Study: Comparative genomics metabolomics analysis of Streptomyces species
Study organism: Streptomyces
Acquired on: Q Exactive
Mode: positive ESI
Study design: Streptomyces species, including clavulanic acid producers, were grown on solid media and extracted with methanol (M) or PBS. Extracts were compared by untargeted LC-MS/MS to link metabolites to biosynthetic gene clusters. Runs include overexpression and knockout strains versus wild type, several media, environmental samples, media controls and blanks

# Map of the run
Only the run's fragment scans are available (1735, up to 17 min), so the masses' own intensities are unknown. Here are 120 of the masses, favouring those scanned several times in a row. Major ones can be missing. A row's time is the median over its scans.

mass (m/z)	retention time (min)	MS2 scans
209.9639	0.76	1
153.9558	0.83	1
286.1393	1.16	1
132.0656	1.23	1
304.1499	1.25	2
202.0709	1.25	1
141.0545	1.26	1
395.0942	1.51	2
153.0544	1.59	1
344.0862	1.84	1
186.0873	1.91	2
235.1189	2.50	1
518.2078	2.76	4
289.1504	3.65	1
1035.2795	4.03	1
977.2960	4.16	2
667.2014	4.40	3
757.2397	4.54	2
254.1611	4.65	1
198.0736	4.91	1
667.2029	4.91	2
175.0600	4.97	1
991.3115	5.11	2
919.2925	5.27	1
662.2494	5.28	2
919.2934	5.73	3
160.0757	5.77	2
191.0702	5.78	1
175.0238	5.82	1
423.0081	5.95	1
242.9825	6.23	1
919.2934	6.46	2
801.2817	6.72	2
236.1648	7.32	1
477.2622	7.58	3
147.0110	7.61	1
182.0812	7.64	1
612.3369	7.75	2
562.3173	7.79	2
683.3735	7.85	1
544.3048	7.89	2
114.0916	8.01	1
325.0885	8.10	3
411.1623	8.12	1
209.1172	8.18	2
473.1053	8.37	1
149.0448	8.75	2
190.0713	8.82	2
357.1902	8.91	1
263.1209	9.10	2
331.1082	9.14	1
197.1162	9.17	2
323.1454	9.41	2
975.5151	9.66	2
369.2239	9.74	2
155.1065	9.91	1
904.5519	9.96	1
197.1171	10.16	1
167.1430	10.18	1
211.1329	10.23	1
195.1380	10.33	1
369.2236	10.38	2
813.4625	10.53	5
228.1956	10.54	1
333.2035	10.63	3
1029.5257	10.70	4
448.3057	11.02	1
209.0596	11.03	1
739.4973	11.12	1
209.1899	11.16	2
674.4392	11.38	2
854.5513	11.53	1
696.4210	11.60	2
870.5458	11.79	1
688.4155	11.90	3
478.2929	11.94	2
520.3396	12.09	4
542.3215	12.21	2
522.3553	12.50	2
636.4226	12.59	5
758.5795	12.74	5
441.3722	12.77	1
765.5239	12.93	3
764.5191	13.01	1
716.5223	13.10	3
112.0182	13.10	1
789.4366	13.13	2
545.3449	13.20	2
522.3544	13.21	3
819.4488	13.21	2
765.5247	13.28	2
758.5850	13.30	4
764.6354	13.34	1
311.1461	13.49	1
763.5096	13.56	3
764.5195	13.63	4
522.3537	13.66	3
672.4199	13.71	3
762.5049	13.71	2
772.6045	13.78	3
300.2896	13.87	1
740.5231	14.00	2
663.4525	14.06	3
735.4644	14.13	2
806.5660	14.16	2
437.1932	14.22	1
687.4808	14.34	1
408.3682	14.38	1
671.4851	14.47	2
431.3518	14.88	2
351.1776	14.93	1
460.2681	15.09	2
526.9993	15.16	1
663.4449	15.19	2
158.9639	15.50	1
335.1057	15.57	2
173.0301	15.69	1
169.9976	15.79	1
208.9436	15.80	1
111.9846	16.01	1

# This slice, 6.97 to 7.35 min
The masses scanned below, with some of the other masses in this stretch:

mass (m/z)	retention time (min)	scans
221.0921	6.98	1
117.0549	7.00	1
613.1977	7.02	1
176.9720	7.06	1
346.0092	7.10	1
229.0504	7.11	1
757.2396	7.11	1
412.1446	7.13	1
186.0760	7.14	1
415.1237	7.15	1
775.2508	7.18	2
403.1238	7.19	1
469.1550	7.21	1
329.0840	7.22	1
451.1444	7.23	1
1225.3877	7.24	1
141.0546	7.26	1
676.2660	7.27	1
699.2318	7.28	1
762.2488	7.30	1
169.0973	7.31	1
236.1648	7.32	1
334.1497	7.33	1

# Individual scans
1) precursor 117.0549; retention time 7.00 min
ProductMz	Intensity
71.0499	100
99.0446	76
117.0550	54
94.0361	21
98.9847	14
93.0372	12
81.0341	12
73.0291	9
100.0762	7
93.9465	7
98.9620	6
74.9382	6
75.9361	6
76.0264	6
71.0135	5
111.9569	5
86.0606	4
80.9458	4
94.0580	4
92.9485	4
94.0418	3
C5H9O3+; most likely C5H8O3 as [M+H]+. No structure assigned. (p = 0.71).
Peak formulas, by exact mass:
m/z 117.0550 precursor
m/z 99.0446 C5H7O2+ (H2O lost)
m/z 81.0341 C5H5O+ (2 H2O lost)
m/z 73.0291 C3H5O2+ (C2H4O lost)
m/z 71.0499 C4H7O+ (CH2O2 lost)
m/z 71.0135 C3H3O2+ (C2H6O lost)

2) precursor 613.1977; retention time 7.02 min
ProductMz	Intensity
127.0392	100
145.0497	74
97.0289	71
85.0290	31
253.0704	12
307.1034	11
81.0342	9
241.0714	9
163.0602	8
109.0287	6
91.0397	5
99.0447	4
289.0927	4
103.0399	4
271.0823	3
Tentative composition C24H37O18+. (p = 0.83).
Peak formulas, by exact mass:
m/z 307.1034 C12H19O9+
m/z 241.0714 C11H13O6+
m/z 163.0602 C6H11O5+
m/z 145.0497 C6H9O4+
m/z 127.0392 C6H7O3+
m/z 109.0287 C6H5O2+
m/z 99.0447 C5H7O2+
m/z 97.0289 C5H5O2+
m/z 91.0397 C3H7O3+
m/z 85.0290 C4H5O2+
m/z 81.0342 C5H5O+

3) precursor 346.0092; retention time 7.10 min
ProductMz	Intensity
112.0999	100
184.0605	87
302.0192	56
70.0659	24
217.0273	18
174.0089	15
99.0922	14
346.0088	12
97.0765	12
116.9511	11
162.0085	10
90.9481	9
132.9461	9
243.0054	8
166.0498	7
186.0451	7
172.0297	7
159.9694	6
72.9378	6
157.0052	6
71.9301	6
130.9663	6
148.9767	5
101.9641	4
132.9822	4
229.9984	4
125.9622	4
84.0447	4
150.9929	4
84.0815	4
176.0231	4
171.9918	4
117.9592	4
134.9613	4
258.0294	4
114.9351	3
Small ions: 99.0922 C5H11N2+, 97.0765 C5H9N2+, 70.0659 C4H8N+.

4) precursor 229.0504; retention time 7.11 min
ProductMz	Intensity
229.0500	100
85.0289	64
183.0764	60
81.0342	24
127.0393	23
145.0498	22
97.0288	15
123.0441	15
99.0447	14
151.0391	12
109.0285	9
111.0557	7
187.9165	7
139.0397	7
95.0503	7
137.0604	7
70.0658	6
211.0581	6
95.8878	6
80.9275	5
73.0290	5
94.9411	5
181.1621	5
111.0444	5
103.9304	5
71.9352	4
Small ions: 151.0391 C8H7O3+, 123.0441 C7H7O2+, 111.0557 C5H7N2O+, 109.0285 C6H5O2+, 97.0288 C5H5O2+, 81.0342 C5H5O+, 73.0290 C3H5O2+, 70.0658 C4H8N+.

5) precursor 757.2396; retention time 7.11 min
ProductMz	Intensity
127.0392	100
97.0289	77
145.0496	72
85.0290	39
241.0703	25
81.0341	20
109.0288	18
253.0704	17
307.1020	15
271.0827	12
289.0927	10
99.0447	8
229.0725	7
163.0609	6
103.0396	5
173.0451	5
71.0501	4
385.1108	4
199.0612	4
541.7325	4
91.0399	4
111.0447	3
Tentative composition C30H45O22+. (p = 0.75).
Chance of each structure for C30H46O23 [M+H-H2O]+:
OCC1OC(OC2C3COC2C(O)C(OC2C(O)C(CO)OC(OC4C5COC4C(O)C(O)O5)C2O)O3)C(O)C(OC2OC3COC(C3O)C2O)C1O, p=11%
something else, p=89%
Peak formulas, by exact mass:
m/z 289.0927 C12H17O8+
m/z 271.0827 C12H15O7+
m/z 199.0612 C9H11O5+
m/z 173.0451 C7H9O5+
m/z 163.0609 C6H11O5+
m/z 145.0496 C6H9O4+
m/z 127.0392 C6H7O3+
m/z 109.0288 C6H5O2+
m/z 103.0396 C4H7O3+
m/z 99.0447 C5H7O2+
m/z 97.0289 C5H5O2+
m/z 85.0290 C4H5O2+
m/z 81.0341 C5H5O+
m/z 71.0501 C4H7O+

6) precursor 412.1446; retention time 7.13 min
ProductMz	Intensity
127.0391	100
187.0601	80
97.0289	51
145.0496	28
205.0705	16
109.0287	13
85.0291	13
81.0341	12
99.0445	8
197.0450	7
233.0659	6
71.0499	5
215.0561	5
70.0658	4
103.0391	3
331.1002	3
C15H26NO12+; most likely C15H22O12 as [M+NH4]+. No structure assigned. (p = 0.87).
Peak formulas, by exact mass:
m/z 233.0659 C9H13O7+
m/z 215.0561 C9H11O6+
m/z 205.0705 C8H13O6+
m/z 197.0450 C9H9O5+
m/z 187.0601 C8H11O5+
m/z 145.0496 C6H9O4+
m/z 127.0391 C6H7O3+
m/z 109.0287 C6H5O2+
m/z 99.0445 C5H7O2+
m/z 97.0289 C5H5O2+
m/z 85.0291 C4H5O2+
m/z 81.0341 C5H5O+
m/z 71.0499 C4H7O+

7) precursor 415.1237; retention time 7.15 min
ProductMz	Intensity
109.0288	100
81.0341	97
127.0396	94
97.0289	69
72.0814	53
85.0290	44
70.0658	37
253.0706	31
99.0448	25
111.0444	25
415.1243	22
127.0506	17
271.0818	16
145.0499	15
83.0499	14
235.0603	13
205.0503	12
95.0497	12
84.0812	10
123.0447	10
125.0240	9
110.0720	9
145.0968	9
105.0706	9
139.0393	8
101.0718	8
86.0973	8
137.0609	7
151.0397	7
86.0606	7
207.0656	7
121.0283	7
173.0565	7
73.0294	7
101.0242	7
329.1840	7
Losses from the precursor: C6H12O6 to 235.0603. Small ions: 173.0565 C6H9N2O4+, 145.0499 C6H9O4+, 139.0393 C7H7O3+, 127.0506 C5H7N2O2+, 127.0396 C6H7O3+, 125.0240 C6H5O3+, 123.0447 C7H7O2+, 121.0283 C7H5O2+, 111.0444 C6H7O2+, 110.0720 C5H8N3+, 109.0288 C6H5O2+, 105.0706 C8H9+, 101.0242 C4H5O3+, 99.0448 C5H7O2+, 97.0289 C5H5O2+, 95.0497 C6H7O+, 86.0606 C4H8NO+, 85.0290 C4H5O2+, 84.0812 C5H10N+, 83.0499 C5H7O+, 81.0341 C5H5O+, 72.0814 C4H10N+, 70.0658 C4H8N+.

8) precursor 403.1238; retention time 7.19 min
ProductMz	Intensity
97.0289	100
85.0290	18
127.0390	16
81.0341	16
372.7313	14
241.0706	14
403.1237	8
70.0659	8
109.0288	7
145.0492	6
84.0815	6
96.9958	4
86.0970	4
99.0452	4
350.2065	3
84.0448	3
Tentative composition C17H23O11+. (p = 0.86).
Peak formulas, by exact mass:
m/z 403.1237 precursor
m/z 241.0706 C11H13O6+
m/z 145.0492 C6H9O4+
m/z 127.0390 C6H7O3+
m/z 109.0288 C6H5O2+
m/z 97.0289 C5H5O2+
m/z 85.0290 C4H5O2+
m/z 81.0341 C5H5O+

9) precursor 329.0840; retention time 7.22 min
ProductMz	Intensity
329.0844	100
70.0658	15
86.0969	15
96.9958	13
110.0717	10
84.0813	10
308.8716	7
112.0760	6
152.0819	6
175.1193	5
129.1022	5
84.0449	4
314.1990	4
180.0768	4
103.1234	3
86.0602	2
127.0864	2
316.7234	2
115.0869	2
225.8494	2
Small ions: 152.0819 C7H10N3O+, 115.0869 C5H11N2O+, 112.0760 C6H10NO+, 110.0717 C5H8N3+, 103.1234 C5H15N2+, 86.0969 C5H12N+, 86.0602 C4H8NO+, 84.0813 C5H10N+, 84.0449 C4H6NO+, 70.0658 C4H8N+.

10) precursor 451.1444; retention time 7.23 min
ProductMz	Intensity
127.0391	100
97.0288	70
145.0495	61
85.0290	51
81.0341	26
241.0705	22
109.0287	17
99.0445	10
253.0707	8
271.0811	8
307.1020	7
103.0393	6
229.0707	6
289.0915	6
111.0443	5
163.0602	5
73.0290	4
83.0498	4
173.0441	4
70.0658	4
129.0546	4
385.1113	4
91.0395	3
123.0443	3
Ion formula C18H27O13+; adduct and structure open. (p = 1.00).
Peak formulas, by exact mass:
m/z 253.0707 C12H13O6+
m/z 229.0707 C10H13O6+
m/z 163.0602 C6H11O5+
m/z 145.0495 C6H9O4+
m/z 127.0391 C6H7O3+
m/z 111.0443 C6H7O2+
m/z 109.0287 C6H5O2+
m/z 103.0393 C4H7O3+
m/z 99.0445 C5H7O2+
m/z 97.0288 C5H5O2+
m/z 85.0290 C4H5O2+
m/z 83.0498 C5H7O+
m/z 81.0341 C5H5O+
m/z 73.0290 C3H5O2+

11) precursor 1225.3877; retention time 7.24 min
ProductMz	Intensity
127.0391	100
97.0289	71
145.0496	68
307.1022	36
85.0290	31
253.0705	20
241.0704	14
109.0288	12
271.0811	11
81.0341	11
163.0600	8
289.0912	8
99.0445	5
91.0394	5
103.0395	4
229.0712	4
Small ions: 127.0391 C6H7O3+, 109.0288 C6H5O2+, 99.0445 C5H7O2+, 97.0289 C5H5O2+, 85.0290 C4H5O2+, 81.0341 C5H5O+.

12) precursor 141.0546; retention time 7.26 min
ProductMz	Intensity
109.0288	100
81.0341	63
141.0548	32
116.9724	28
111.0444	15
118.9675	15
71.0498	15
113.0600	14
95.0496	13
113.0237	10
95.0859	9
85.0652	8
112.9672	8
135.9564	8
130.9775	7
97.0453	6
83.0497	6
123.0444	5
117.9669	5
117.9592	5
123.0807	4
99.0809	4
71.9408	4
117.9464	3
Ion formula C7H9O3+; adduct and structure open. May be an in-source fragment. (p = 1.00).
Peak formulas, by exact mass:
m/z 141.0548 precursor
m/z 123.0444 C7H7O2+ (H2O lost)
m/z 113.0600 C6H9O2+ (CO lost)
m/z 113.0237 C5H5O3+ (C2H4 lost)
m/z 111.0444 C6H7O2+ (CH2O lost)
m/z 109.0288 C6H5O2+ (CH4O lost)
m/z 95.0496 C6H7O+ (CH2O2 lost)
m/z 85.0652 C5H9O+ (C2O2 lost)
m/z 83.0497 C5H7O+ (C2H2O2 lost)
m/z 81.0341 C5H5O+ (C2H4O2 lost)
m/z 71.0498 C4H7O+ (C3H2O2 lost)

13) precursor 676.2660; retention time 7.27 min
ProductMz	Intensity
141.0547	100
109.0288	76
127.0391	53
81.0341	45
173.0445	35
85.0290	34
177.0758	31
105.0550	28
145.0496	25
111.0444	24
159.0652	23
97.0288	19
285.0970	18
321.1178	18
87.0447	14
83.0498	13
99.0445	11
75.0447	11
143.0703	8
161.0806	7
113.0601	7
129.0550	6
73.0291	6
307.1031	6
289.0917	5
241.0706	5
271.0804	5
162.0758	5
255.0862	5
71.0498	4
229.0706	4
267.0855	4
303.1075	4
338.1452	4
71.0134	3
C26H46NO19+; most likely C26H42O19 as [M+NH4]+. No structure assigned. (p = 0.98).
Chance of each structure for C26H42O19 [M+NH4]+:
COCC1OC(O)C(O)C(OC2OC3COC(C2O)C3OC2OC(COC)C(O)C(OC3OC4COC(C4O)C3O)C2O)C1O, p=18%
COC1OC2COC(C1O)C2OC1OC(CO)C(O)C(OC2OC3COC(C2O)C3OC2OC(CO)C(O)C(OC)C2O)C1O, p=6%
something else, p=76%
Peak formulas, by exact mass:
m/z 307.1031 C12H19O9+
m/z 285.0970 C13H17O7+
m/z 255.0862 C12H15O6+
m/z 241.0706 C11H13O6+
m/z 229.0706 C10H13O6+
m/z 177.0758 C7H13O5+
m/z 173.0445 C7H9O5+
m/z 162.0758 C6H12NO4+
m/z 161.0806 C7H13O4+
m/z 159.0652 C7H11O4+
m/z 145.0496 C6H9O4+
m/z 143.0703 C7H11O3+
m/z 141.0547 C7H9O3+
m/z 129.0550 C6H9O3+
m/z 127.0391 C6H7O3+
m/z 113.0601 C6H9O2+
m/z 111.0444 C6H7O2+
m/z 109.0288 C6H5O2+
m/z 105.0550 C4H9O3+
m/z 99.0445 C5H7O2+
m/z 97.0288 C5H5O2+
m/z 87.0447 C4H7O2+
m/z 85.0290 C4H5O2+
m/z 83.0498 C5H7O+
m/z 81.0341 C5H5O+
m/z 75.0447 C3H7O2+
m/z 73.0291 C3H5O2+
m/z 71.0498 C4H7O+

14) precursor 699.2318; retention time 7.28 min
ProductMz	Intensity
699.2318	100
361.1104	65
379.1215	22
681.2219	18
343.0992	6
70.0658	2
Tentative composition C26H44NaO20+.

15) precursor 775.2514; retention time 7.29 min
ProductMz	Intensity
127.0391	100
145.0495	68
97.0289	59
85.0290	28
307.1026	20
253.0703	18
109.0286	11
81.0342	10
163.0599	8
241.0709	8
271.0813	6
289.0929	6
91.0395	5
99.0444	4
Tentative composition C30H47O23+. (p = 0.64).
Chance of each structure:
OCC1OC(OC2C3COC2C(O)C(OC2C(O)C(CO)OC(OC4C5COC4C(O)C(O)O5)C2O)O3)C(O)C(OC2OC3COC(C3O)C2O)C1O as [M+H]+, p=18%
OCC1OC(OC2C3COC2C(O)C(OC2C(O)C(CO)OC(OC4C5COC4C(O)C(OC4C(O)C(O)OC(CO)C4O)O5)C2O)O3)C(O)C(O)C1O as [M+H-H2O]+, p=5%
something else, p=77%
Peak formulas, by exact mass:
m/z 307.1026 C12H19O9+
m/z 289.0929 C12H17O8+
m/z 271.0813 C12H15O7+
m/z 241.0709 C11H13O6+
m/z 163.0599 C6H11O5+
m/z 145.0495 C6H9O4+
m/z 127.0391 C6H7O3+
m/z 109.0286 C6H5O2+
m/z 97.0289 C5H5O2+
m/z 91.0395 C3H7O3+
m/z 85.0290 C4H5O2+
m/z 81.0342 C5H5O+

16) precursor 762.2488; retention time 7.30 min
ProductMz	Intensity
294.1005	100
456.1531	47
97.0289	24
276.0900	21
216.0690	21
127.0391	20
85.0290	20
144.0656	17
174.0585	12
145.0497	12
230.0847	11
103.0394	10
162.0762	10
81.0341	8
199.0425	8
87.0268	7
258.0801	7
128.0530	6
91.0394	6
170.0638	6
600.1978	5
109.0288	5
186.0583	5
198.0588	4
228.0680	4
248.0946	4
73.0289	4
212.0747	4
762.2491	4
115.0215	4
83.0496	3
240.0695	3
Small ions: 144.0656 C6H10NO3+, 127.0391 C6H7O3+, 109.0288 C6H5O2+, 103.0394 C4H7O3+, 97.0289 C5H5O2+, 91.0394 C3H7O3+, 85.0290 C4H5O2+, 81.0341 C5H5O+.

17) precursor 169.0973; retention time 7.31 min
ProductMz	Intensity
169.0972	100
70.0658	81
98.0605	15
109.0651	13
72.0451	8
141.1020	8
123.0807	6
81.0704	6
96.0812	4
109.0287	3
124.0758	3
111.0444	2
[M+H]+ of C8H12N2O2, probably Cyclo(-Ala-Pro), CC1N=C(O)C2CCCN2C1=O. (p = 0.71).
Chance of each structure for C8H12N2O2 [M+H]+:
Cyclo(-Ala-Pro), CC1N=C(O)C2CCCN2C1=O, p=71%
something else, p=29%
Peak formulas, by exact mass:
m/z 169.0972 precursor
m/z 141.1020 C7H13N2O+ (CO lost)
m/z 109.0651 C7H9O+ (CH4N2O lost)
m/z 98.0605 C5H8NO+ (C3H5NO lost)
m/z 96.0812 C6H10N+ (C2H3NO2 lost)
m/z 81.0704 C6H9+ (C2H4N2O2 lost)
m/z 72.0451 C3H6NO+ (C5H7NO lost)
m/z 70.0658 C4H8N+ pyrrolinium (proline/pyrrolidine immonium)

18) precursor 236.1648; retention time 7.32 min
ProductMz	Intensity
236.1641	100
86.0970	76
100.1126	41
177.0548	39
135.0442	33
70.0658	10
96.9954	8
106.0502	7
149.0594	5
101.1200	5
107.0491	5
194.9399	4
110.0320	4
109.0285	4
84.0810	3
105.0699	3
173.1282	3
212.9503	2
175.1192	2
Tentative composition C14H22NO2+. (p = 0.51).
Chance of each structure for C14H22NO2 [M]+:
(4-carboxyphenyl)methyl-triethylazanium, CC[N+](CC)(CC)Cc1ccc(C(=O)O)cc1, p=10%
[carboxy(phenyl)methyl]-triethylazanium, CC[N+](CC)(CC)C(C(=O)O)c1ccccc1, p=7%
something else, p=83%
Peak formulas, by exact mass:
m/z 236.1641 precursor
m/z 149.0594 C9H9O2+ (C5H13N lost)
m/z 135.0442 C8H7O2+
m/z 109.0285 C6H5O2+
m/z 107.0491 C7H7O+
m/z 105.0699 C8H9+
m/z 100.1126 C6H14N+
m/z 86.0970 C5H12N+
m/z 84.0810 C5H10N+
m/z 70.0658 C4H8N+

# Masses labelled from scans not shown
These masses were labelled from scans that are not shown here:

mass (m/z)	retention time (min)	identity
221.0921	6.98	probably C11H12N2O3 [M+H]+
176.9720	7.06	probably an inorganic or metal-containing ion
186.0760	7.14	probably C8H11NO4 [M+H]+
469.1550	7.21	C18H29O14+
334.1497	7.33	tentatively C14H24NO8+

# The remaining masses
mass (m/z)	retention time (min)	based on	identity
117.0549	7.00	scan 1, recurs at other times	probably C5H8O3 [M+H]+ (perhaps background, or a peak's tail)
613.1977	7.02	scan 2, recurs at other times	tentatively C24H37O18+ (perhaps background, or a peak's tail)
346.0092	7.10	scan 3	no label
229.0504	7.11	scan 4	no label
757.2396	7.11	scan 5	tentatively C30H45O22+
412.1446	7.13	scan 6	probably C15H22O12 [M+NH4]+
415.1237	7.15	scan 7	no label
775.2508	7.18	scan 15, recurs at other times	tentatively C30H47O23+ (perhaps background, or a peak's tail)
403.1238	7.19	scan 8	tentatively C17H23O11+
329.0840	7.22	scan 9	no label
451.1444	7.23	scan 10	C18H27O13+
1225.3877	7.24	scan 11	no label
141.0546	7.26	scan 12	C7H9O3+
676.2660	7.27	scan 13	probably C26H42O19 [M+NH4]+
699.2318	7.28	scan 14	tentatively C26H44NaO20+
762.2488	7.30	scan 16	no label
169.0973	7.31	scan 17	likely Cyclo(-Ala-Pro), C8H12N2O2 [M+H]+
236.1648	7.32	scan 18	tentatively C14H22NO2+